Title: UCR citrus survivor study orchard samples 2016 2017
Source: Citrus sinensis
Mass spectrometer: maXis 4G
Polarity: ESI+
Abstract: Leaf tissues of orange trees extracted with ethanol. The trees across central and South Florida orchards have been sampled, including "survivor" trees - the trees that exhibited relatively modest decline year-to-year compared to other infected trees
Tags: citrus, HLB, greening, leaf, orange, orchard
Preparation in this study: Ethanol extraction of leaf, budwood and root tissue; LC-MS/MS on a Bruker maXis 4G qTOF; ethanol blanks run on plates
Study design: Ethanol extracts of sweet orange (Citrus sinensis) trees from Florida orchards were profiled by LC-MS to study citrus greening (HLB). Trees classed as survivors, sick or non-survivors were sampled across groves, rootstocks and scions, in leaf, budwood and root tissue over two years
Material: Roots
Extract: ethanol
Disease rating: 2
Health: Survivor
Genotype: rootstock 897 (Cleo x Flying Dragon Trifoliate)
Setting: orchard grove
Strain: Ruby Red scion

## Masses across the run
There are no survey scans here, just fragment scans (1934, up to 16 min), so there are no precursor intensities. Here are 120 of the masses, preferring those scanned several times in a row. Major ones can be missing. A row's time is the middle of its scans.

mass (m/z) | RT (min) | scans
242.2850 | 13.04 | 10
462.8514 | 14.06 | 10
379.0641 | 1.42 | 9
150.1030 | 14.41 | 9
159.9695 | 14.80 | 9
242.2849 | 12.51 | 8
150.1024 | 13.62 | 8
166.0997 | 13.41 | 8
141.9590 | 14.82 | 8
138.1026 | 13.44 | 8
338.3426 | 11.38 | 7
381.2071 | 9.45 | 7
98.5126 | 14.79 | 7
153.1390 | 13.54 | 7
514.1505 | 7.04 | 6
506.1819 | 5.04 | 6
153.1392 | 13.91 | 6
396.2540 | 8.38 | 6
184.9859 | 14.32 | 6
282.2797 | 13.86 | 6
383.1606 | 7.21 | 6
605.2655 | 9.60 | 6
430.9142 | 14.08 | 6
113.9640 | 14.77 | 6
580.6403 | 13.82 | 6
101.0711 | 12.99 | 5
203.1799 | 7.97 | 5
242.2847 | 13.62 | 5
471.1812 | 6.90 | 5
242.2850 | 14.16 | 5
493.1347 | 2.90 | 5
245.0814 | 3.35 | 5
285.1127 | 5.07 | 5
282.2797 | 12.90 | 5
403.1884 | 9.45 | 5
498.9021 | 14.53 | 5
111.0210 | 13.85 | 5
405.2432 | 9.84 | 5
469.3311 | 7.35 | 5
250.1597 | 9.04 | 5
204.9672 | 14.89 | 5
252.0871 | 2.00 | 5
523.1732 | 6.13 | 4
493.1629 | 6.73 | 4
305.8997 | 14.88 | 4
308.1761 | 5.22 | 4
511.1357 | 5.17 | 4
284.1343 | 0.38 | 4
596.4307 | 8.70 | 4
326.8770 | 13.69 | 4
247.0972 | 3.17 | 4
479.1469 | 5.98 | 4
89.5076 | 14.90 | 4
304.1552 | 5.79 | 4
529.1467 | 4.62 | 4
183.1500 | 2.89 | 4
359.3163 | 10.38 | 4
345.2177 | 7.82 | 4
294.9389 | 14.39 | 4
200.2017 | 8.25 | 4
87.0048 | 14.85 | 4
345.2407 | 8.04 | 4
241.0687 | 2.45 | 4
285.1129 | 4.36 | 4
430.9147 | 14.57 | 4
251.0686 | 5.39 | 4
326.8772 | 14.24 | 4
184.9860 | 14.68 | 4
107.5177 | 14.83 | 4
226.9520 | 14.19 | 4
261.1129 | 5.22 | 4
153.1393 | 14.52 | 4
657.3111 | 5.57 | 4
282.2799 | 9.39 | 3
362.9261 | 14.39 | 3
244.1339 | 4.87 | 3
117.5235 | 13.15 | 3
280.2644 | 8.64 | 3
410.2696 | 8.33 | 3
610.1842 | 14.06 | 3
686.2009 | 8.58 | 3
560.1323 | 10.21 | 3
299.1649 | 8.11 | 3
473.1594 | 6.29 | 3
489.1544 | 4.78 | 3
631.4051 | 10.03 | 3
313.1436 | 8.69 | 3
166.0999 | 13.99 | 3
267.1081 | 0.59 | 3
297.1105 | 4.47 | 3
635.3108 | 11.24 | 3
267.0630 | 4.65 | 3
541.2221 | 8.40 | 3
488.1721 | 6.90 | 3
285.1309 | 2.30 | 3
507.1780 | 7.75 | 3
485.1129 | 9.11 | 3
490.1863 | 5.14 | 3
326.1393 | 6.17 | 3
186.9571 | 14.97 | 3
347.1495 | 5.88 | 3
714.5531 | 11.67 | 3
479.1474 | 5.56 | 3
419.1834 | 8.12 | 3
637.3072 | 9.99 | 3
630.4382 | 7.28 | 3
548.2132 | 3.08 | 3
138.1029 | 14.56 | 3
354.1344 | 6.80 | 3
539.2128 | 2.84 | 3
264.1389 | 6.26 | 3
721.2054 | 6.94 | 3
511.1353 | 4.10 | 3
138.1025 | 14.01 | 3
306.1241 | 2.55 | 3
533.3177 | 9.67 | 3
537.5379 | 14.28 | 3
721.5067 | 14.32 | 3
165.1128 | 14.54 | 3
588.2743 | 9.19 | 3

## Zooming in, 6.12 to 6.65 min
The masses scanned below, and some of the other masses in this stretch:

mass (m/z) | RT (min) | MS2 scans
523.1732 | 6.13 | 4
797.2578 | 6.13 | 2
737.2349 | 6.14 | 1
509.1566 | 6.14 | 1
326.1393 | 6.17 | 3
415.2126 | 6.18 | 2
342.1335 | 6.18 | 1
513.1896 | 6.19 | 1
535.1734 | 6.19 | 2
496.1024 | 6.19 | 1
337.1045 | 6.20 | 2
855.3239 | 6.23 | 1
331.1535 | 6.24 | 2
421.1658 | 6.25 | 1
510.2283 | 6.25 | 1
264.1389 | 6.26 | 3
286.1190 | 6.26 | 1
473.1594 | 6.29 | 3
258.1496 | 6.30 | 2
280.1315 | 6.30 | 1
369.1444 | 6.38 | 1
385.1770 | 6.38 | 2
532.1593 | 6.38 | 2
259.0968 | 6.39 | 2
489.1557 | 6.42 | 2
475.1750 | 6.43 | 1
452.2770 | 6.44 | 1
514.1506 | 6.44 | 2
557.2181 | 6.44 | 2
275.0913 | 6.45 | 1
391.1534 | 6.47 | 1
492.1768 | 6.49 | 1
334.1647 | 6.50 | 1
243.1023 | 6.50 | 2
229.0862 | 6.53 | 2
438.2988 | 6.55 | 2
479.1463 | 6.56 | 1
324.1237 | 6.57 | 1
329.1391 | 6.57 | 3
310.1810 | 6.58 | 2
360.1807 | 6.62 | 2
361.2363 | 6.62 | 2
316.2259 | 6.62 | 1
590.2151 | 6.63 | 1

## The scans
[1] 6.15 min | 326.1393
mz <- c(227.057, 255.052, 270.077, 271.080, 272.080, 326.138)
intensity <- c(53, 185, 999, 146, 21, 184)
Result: C19H20NO4+; most likely C19H19NO4 as [M+H]+. No structure assigned. (p = 0.70).
Ranked candidates for C19H19NO4 [M+H]+:
Junosine, CC(C)=CCc1c(O)cc2c(c1O)c(=O)c1cccc(O)c1n2C 0.22
Buxifoliadine C, COc1cc2[nH]c3c(O)cccc3c(=O)c2c(O)c1CC=C(C)C 0.10
Glycocitrine-I, CC(C)=CCc1c(O)cc(O)c2c(=O)c3cccc(O)c3n(C)c12 0.06
something else 0.62
Peaks:
326.138 C19H20NO4+ precursor
270.077 C15H12NO4+ (C4H8 lost)

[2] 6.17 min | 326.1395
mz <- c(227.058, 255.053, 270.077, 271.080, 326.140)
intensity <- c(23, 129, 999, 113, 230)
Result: C19H20NO4+; most likely C19H19NO4 as [M+H]+. No structure assigned. (p = 0.70).
Ranked candidates for C19H19NO4 [M+H]+:
Junosine, CC(C)=CCc1c(O)cc2c(c1O)c(=O)c1cccc(O)c1n2C 0.22
Buxifoliadine C, COc1cc2[nH]c3c(O)cccc3c(=O)c2c(O)c1CC=C(C)C 0.10
Glycocitrine-I, CC(C)=CCc1c(O)cc(O)c2c(=O)c3cccc(O)c3n(C)c12 0.06
something else 0.62
Peaks:
326.140 C19H20NO4+ precursor
270.077 C15H12NO4+ (C4H8 lost)

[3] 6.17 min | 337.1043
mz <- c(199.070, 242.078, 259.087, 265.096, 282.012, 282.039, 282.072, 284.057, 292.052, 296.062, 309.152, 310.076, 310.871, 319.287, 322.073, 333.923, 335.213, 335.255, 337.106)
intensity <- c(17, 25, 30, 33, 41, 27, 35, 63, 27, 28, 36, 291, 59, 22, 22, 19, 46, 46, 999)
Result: Ion formula probably C18H18NaO5+. This ion alone may not settle the call.

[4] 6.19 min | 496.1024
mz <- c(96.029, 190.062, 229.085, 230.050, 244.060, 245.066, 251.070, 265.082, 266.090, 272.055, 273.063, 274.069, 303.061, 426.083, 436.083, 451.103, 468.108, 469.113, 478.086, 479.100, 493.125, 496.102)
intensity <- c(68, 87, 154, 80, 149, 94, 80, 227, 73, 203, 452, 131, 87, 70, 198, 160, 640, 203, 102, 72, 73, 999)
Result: Mass differences fit CO to 468.108, C2H4O2 to 436.083.

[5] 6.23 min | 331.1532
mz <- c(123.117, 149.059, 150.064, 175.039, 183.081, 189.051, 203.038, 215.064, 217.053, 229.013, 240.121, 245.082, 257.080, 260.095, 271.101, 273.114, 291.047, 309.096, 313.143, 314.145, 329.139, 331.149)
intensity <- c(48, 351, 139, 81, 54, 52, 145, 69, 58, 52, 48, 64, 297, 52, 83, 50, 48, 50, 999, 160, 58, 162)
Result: C19H23O5+; most likely C19H22O5 as [M+H]+. No structure assigned. (p = 0.82).
Peaks:
313.143 C19H21O4+ (H2O lost)
273.114 C16H17O4+ (C3H6O lost)
257.080 C15H13O4+ (C4H10O lost)
245.082 C14H13O4+ (C5H10O lost)
183.081 C13H11O+
175.039 C10H7O3+
149.059 C9H9O2+
123.117 C9H15+

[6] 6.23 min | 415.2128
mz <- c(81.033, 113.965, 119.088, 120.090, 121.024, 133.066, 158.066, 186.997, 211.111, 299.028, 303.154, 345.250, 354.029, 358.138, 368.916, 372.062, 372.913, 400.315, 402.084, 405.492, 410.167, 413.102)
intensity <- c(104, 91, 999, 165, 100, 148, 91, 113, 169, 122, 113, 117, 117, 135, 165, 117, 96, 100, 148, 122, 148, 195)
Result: Ion formula probably C24H31O6+. This scan alone may not settle the call. Some main peaks are unassigned, so the spectrum may be mixed.

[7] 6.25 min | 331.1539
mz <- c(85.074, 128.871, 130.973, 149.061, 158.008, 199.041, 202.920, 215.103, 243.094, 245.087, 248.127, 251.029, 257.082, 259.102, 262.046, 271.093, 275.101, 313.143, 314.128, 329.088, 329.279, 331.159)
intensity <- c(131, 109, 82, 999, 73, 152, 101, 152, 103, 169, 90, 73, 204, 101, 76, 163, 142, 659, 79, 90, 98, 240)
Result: Composition C19H23O5+; not identified further. (p = 0.91).
Peaks:
331.159 C19H23O5+ precursor
313.143 C19H21O4+ (H2O lost)
257.082 C15H13O4+ (C4H10O lost)
199.041 C12H7O3+
149.061 C9H9O2+

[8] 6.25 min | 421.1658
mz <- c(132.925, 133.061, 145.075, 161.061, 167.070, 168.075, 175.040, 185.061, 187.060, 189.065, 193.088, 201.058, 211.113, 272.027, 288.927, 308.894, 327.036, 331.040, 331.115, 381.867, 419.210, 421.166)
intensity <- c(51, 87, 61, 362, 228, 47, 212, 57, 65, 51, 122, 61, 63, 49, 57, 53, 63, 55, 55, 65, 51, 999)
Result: Ion formula probably C25H25O6+. (p = 0.58).
Peaks:
421.166 C25H25O6+ precursor
331.115 C25H15O+
211.113 C15H15O+
193.088 C11H13O3+
187.060 C8H11O5+
185.061 C12H9O2+
175.040 C10H7O3+
167.070 C9H11O3+
161.061 C10H9O2+

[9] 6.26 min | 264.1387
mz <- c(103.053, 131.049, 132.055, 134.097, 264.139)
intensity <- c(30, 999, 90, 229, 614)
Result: Composition C18H18NO+; not identified further. (p = 0.97).
Peaks:
264.139 C18H18NO+ precursor
134.097 C9H12N+
131.049 C9H7O+

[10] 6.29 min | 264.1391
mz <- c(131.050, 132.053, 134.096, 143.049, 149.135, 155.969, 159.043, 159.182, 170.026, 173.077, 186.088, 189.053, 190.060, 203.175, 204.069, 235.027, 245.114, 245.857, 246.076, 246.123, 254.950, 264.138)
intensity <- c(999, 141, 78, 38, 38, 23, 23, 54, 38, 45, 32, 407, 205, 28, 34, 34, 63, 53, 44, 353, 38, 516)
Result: Composition C18H18NO+; not identified further. This scan alone may not settle the call.

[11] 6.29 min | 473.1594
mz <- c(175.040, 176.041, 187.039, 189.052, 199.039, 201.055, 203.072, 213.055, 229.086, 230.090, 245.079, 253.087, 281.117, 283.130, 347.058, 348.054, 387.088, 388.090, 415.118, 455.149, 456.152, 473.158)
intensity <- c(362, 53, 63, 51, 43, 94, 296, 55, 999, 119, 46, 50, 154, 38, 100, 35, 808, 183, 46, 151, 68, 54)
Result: C28H25O7+; most likely C28H24O7 as [M+H]+. No structure assigned. (p = 0.80).
Peaks:
473.158 C28H25O7+ precursor
455.149 C28H23O6+ (H2O lost)
415.118 C25H19O6+ (C3H6O lost)
387.088 C23H15O6+ (C5H10O lost)
347.058 C20H11O6+
281.117 C18H17O3+
253.087 C16H13O3+
229.086 C14H13O3+
213.055 C13H9O3+
203.072 C12H11O3+
201.055 C12H9O3+
199.039 C12H7O3+
187.039 C11H7O3+
175.040 C10H7O3+

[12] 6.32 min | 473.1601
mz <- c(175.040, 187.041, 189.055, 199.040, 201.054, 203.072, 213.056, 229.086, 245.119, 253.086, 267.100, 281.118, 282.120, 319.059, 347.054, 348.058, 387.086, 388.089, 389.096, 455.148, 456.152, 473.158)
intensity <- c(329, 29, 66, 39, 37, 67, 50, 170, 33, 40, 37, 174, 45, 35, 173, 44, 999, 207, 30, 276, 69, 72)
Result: C28H25O7+; most likely C28H24O7 as [M+H]+. No structure assigned. (p = 0.91). Class: Coumarins and derivatives.
Ranked candidates for C28H24O7 [M+H]+:
CC1=CC2c3c(ccc4ccc(=O)oc34)OC(C(O)c3c(O)ccc4ccc(=O)oc34)C2(C)CC1 0.10
something else 0.90
Peaks:
473.158 C28H25O7+ precursor
455.148 C28H23O6+ (H2O lost)
387.086 C23H15O6+ (C5H10O lost)
347.054 C20H11O6+
281.118 C18H17O3+
253.086 C16H13O3+
229.086 C14H13O3+
213.056 C13H9O3+
203.072 C12H11O3+
189.055 C11H9O3+
175.040 C10H7O3+

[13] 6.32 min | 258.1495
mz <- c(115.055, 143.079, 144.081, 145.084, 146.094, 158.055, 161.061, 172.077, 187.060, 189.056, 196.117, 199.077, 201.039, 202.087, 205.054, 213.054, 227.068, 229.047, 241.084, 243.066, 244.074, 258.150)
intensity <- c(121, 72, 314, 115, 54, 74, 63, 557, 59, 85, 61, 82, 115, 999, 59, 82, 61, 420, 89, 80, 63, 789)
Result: C16H20NO2+; most likely C16H19NO2 as [M+H]+. No structure assigned. (p = 0.80). Class: Quinolines and derivatives.
Ranked candidates for C16H19NO2 [M+H]+:
4-methoxy-1-methyl-3-(3-methylbut-2-enyl)quinolin-2-one, COc1c(CC=C(C)C)c(=O)n(C)c2ccccc12 0.31
something else 0.69
Peaks:
258.150 C16H20NO2+ precursor
202.087 C12H12NO2+ (C4H8 lost)
199.077 C13H11O2+ (C3H9N lost)
172.077 C11H10NO+ (C5H10O lost)
161.061 C10H9O2+ (C6H11N lost)
144.081 C10H10N+
115.055 C9H7+

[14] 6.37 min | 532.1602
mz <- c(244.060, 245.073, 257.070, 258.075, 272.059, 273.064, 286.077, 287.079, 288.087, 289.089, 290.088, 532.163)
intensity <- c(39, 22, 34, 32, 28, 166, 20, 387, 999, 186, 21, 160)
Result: Ion formula probably C29H26NO9+. (p = 0.81). Class: Quinolines and derivatives.
Peaks:
532.163 C29H26NO9+ precursor
288.087 C15H14NO5+

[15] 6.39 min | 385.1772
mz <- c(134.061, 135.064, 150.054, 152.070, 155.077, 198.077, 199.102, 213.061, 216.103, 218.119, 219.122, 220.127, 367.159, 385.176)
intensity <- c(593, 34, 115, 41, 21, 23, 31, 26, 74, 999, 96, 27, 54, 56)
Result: C21H25N2O5+; most likely C21H24N2O5 as [M+H]+. No structure assigned. (p = 0.85).
Peaks:
385.176 C21H25N2O5+ precursor
218.119 C13H16NO2+
216.103 C13H14NO2+
150.054 C8H8NO2+
134.061 C8H8NO+

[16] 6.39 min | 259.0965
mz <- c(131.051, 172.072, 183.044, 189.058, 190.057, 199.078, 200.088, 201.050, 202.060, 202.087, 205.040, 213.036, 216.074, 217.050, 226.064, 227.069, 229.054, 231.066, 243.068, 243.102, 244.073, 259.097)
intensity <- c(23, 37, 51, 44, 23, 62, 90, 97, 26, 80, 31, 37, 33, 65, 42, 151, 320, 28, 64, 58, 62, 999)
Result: C15H15O4+; most likely C15H14O4 as [M+H]+. No structure assigned.

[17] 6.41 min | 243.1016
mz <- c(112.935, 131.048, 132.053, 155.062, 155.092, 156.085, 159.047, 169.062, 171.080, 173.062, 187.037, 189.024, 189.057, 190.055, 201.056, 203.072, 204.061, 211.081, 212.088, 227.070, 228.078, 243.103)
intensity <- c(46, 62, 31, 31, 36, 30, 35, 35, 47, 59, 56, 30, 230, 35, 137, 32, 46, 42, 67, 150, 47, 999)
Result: Composition C15H15O3+; not identified further.

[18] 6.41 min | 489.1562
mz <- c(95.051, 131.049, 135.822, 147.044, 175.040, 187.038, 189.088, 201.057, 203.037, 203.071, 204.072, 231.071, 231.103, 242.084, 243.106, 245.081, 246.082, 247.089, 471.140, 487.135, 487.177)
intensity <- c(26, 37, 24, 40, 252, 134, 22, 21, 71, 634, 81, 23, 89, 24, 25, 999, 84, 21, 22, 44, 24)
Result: Composition C28H25O8+; not identified further. (p = 0.97). Class: Coumarins and derivatives.
Peaks:
245.081 C14H13O4+
231.103 C14H15O3+
203.071 C12H11O3+
187.038 C11H7O3+
175.040 C10H7O3+

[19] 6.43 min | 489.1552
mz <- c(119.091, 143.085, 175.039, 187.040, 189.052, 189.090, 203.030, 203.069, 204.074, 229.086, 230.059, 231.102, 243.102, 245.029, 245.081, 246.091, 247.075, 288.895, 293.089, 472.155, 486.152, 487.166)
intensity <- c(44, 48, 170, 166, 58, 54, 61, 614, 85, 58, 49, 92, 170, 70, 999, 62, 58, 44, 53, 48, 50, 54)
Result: Composition C28H25O8+; not identified further. (p = 0.97). Class: Coumarins and derivatives.
Peaks:
247.075 C17H11O2+
245.081 C14H13O4+
245.029 C9H9O8+
243.102 C15H15O3+
231.102 C14H15O3+
229.086 C14H13O3+
189.090 C12H13O2+
187.040 C11H7O3+
175.039 C10H7O3+
143.085 C11H11+

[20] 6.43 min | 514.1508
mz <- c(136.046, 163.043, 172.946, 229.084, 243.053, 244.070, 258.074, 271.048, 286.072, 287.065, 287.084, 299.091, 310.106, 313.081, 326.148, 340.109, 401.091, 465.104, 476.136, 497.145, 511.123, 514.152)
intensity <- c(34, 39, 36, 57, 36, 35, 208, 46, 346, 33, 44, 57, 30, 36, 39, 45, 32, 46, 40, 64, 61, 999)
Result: Ion formula probably C24H27F3NO6S+. (p = 0.53).
Ranked candidates for C24H26F3NO6S [M+H]+:
COc1ccc2c(c1)C1(C(F)(F)F)OCC(C(=O)OC(C)(C)C)C1N2S(=O)(=O)c1ccc(C)cc1 0.20
something else 0.80
Peaks:
514.152 C24H27F3NO6S+ precursor
163.043 C6H11O3S+

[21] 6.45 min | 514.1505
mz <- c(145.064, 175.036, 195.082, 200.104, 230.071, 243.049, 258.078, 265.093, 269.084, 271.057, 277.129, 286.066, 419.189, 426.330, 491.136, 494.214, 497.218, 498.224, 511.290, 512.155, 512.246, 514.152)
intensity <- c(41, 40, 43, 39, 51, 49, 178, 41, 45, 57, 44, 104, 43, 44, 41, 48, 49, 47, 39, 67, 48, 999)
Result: Ion formula probably C29H24NO8+. This ion alone may not settle the call. (p = 0.75).
Peaks:
514.152 C29H24NO8+ precursor
258.078 C14H12NO4+
243.049 C10H11O7+
195.082 C14H11O+
145.064 C10H9O+

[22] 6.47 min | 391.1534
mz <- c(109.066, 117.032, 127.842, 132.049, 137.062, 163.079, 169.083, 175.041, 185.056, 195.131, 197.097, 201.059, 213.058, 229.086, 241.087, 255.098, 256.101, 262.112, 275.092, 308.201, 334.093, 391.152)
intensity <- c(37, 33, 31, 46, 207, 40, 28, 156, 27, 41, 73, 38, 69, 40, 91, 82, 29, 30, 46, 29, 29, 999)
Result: Mass differences fit C5H7NO3 to 262.112.

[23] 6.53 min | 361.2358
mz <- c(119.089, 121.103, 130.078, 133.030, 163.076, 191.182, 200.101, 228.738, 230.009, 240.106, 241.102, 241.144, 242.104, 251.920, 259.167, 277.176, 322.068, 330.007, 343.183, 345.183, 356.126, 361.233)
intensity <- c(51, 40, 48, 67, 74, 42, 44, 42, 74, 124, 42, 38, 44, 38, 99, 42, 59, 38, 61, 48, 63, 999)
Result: Ion formula probably C20H34NaO4+. This scan alone may not settle the call.

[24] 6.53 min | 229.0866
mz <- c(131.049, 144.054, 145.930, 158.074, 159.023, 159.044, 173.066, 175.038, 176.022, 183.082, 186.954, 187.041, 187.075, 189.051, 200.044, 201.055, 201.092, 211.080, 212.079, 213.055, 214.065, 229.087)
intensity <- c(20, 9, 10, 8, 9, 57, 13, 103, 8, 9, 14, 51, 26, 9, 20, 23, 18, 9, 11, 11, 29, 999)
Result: C14H13O3+; most likely C14H12O3 as [M+H]+. No structure assigned. (p = 0.92).
Ranked candidates for C14H12O3 [M+H]+:
Seselin, CC1(C)C=Cc2c(ccc3ccc(=O)oc23)O1 0.18
Xanthyletin, CC1(C)C=Cc2cc3ccc(=O)oc3cc2O1 0.11
something else 0.71
Peaks:
229.087 C14H13O3+ precursor
213.055 C13H9O3+ (CH4 lost)
201.092 C13H13O2+ (CO lost)
201.055 C12H9O3+ (C2H4 lost)
187.075 C12H11O2+ (C2H2O lost)
183.082 C13H11O+ (CH2O2 lost)
175.038 C10H7O3+ (C4H6 lost)
159.044 C10H7O2+ (C4H6O lost)
131.049 C9H7O+ (C5H6O2 lost)

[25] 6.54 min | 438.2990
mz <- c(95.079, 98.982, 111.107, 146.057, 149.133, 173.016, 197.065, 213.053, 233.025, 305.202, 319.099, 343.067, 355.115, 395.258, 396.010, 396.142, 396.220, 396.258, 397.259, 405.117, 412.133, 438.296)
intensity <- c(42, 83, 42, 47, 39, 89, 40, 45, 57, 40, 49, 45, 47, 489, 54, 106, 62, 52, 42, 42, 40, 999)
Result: By mass alone: 149.133 C11H17+.

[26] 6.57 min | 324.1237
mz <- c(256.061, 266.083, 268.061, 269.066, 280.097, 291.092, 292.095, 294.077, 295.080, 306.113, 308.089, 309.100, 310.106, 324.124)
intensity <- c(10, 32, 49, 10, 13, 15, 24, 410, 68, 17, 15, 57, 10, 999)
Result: Composition C19H18NO4+; not identified further. (p = 1.00). Class: Quinolines and derivatives.
Peaks:
324.124 C19H18NO4+ precursor
306.113 C19H16NO3+ (H2O lost)
294.077 C17H12NO4+ (C2H6 lost)
292.095 C18H14NO3+ (CH4O lost)
268.061 C15H10NO4+ (C4H8 lost)
266.083 C16H12NO3+ (C3H6O lost)

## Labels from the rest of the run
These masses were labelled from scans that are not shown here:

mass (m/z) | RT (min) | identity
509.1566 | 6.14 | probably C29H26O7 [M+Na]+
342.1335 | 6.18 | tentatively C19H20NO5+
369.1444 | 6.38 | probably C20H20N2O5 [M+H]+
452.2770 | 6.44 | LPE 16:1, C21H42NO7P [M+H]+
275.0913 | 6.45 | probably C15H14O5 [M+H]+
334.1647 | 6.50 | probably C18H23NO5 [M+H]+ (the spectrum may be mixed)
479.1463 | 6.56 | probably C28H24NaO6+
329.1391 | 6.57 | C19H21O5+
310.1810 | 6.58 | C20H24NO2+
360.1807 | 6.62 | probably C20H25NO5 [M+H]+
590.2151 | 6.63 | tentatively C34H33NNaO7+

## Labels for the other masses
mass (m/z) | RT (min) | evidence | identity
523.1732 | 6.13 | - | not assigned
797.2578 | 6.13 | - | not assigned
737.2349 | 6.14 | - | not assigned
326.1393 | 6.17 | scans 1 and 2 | probably C19H19NO4 [M+H]+
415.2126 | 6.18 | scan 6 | tentatively C24H31O6+ (the spectrum may be mixed)
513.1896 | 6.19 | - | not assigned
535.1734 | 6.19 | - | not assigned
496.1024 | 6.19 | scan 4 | not assigned
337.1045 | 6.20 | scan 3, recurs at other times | tentatively C18H18NaO5+ (perhaps background, or a peak's tail)
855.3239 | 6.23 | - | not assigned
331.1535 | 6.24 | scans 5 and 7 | probably C19H22O5 [M+H]+
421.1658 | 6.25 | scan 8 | tentatively C25H25O6+
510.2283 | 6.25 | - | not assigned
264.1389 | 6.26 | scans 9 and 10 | C18H18NO+
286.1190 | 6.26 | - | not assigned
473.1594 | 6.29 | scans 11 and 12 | probably C28H24O7 [M+H]+
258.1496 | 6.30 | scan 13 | probably C16H19NO2 [M+H]+
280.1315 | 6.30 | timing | probably [M+Na]+ of the molecule that gives 258.1496 (C16H19NO2)
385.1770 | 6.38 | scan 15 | probably C21H24N2O5 [M+H]+
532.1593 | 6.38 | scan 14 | tentatively C29H26NO9+
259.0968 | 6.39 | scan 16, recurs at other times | probably C15H14O4 [M+H]+ (perhaps background, or a peak's tail)
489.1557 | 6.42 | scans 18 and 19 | C28H25O8+
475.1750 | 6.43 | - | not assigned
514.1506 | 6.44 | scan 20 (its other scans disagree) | tentatively C24H27F3NO6S+
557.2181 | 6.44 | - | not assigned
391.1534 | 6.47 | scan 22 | not assigned
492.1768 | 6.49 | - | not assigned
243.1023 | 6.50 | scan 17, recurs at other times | probably C15H15O3+ (perhaps background, or a peak's tail)
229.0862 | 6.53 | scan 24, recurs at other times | probably C14H12O3 [M+H]+ (perhaps background, or a peak's tail)
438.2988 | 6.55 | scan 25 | not assigned
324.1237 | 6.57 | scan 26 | C19H18NO4+
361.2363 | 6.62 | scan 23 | tentatively C20H34NaO4+
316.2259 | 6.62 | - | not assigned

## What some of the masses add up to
- At 6.30 min, 2 masses probably come from one molecule, C16H19NO2: 258.1496 [M+H]+ and 280.1315 [M+Na]+.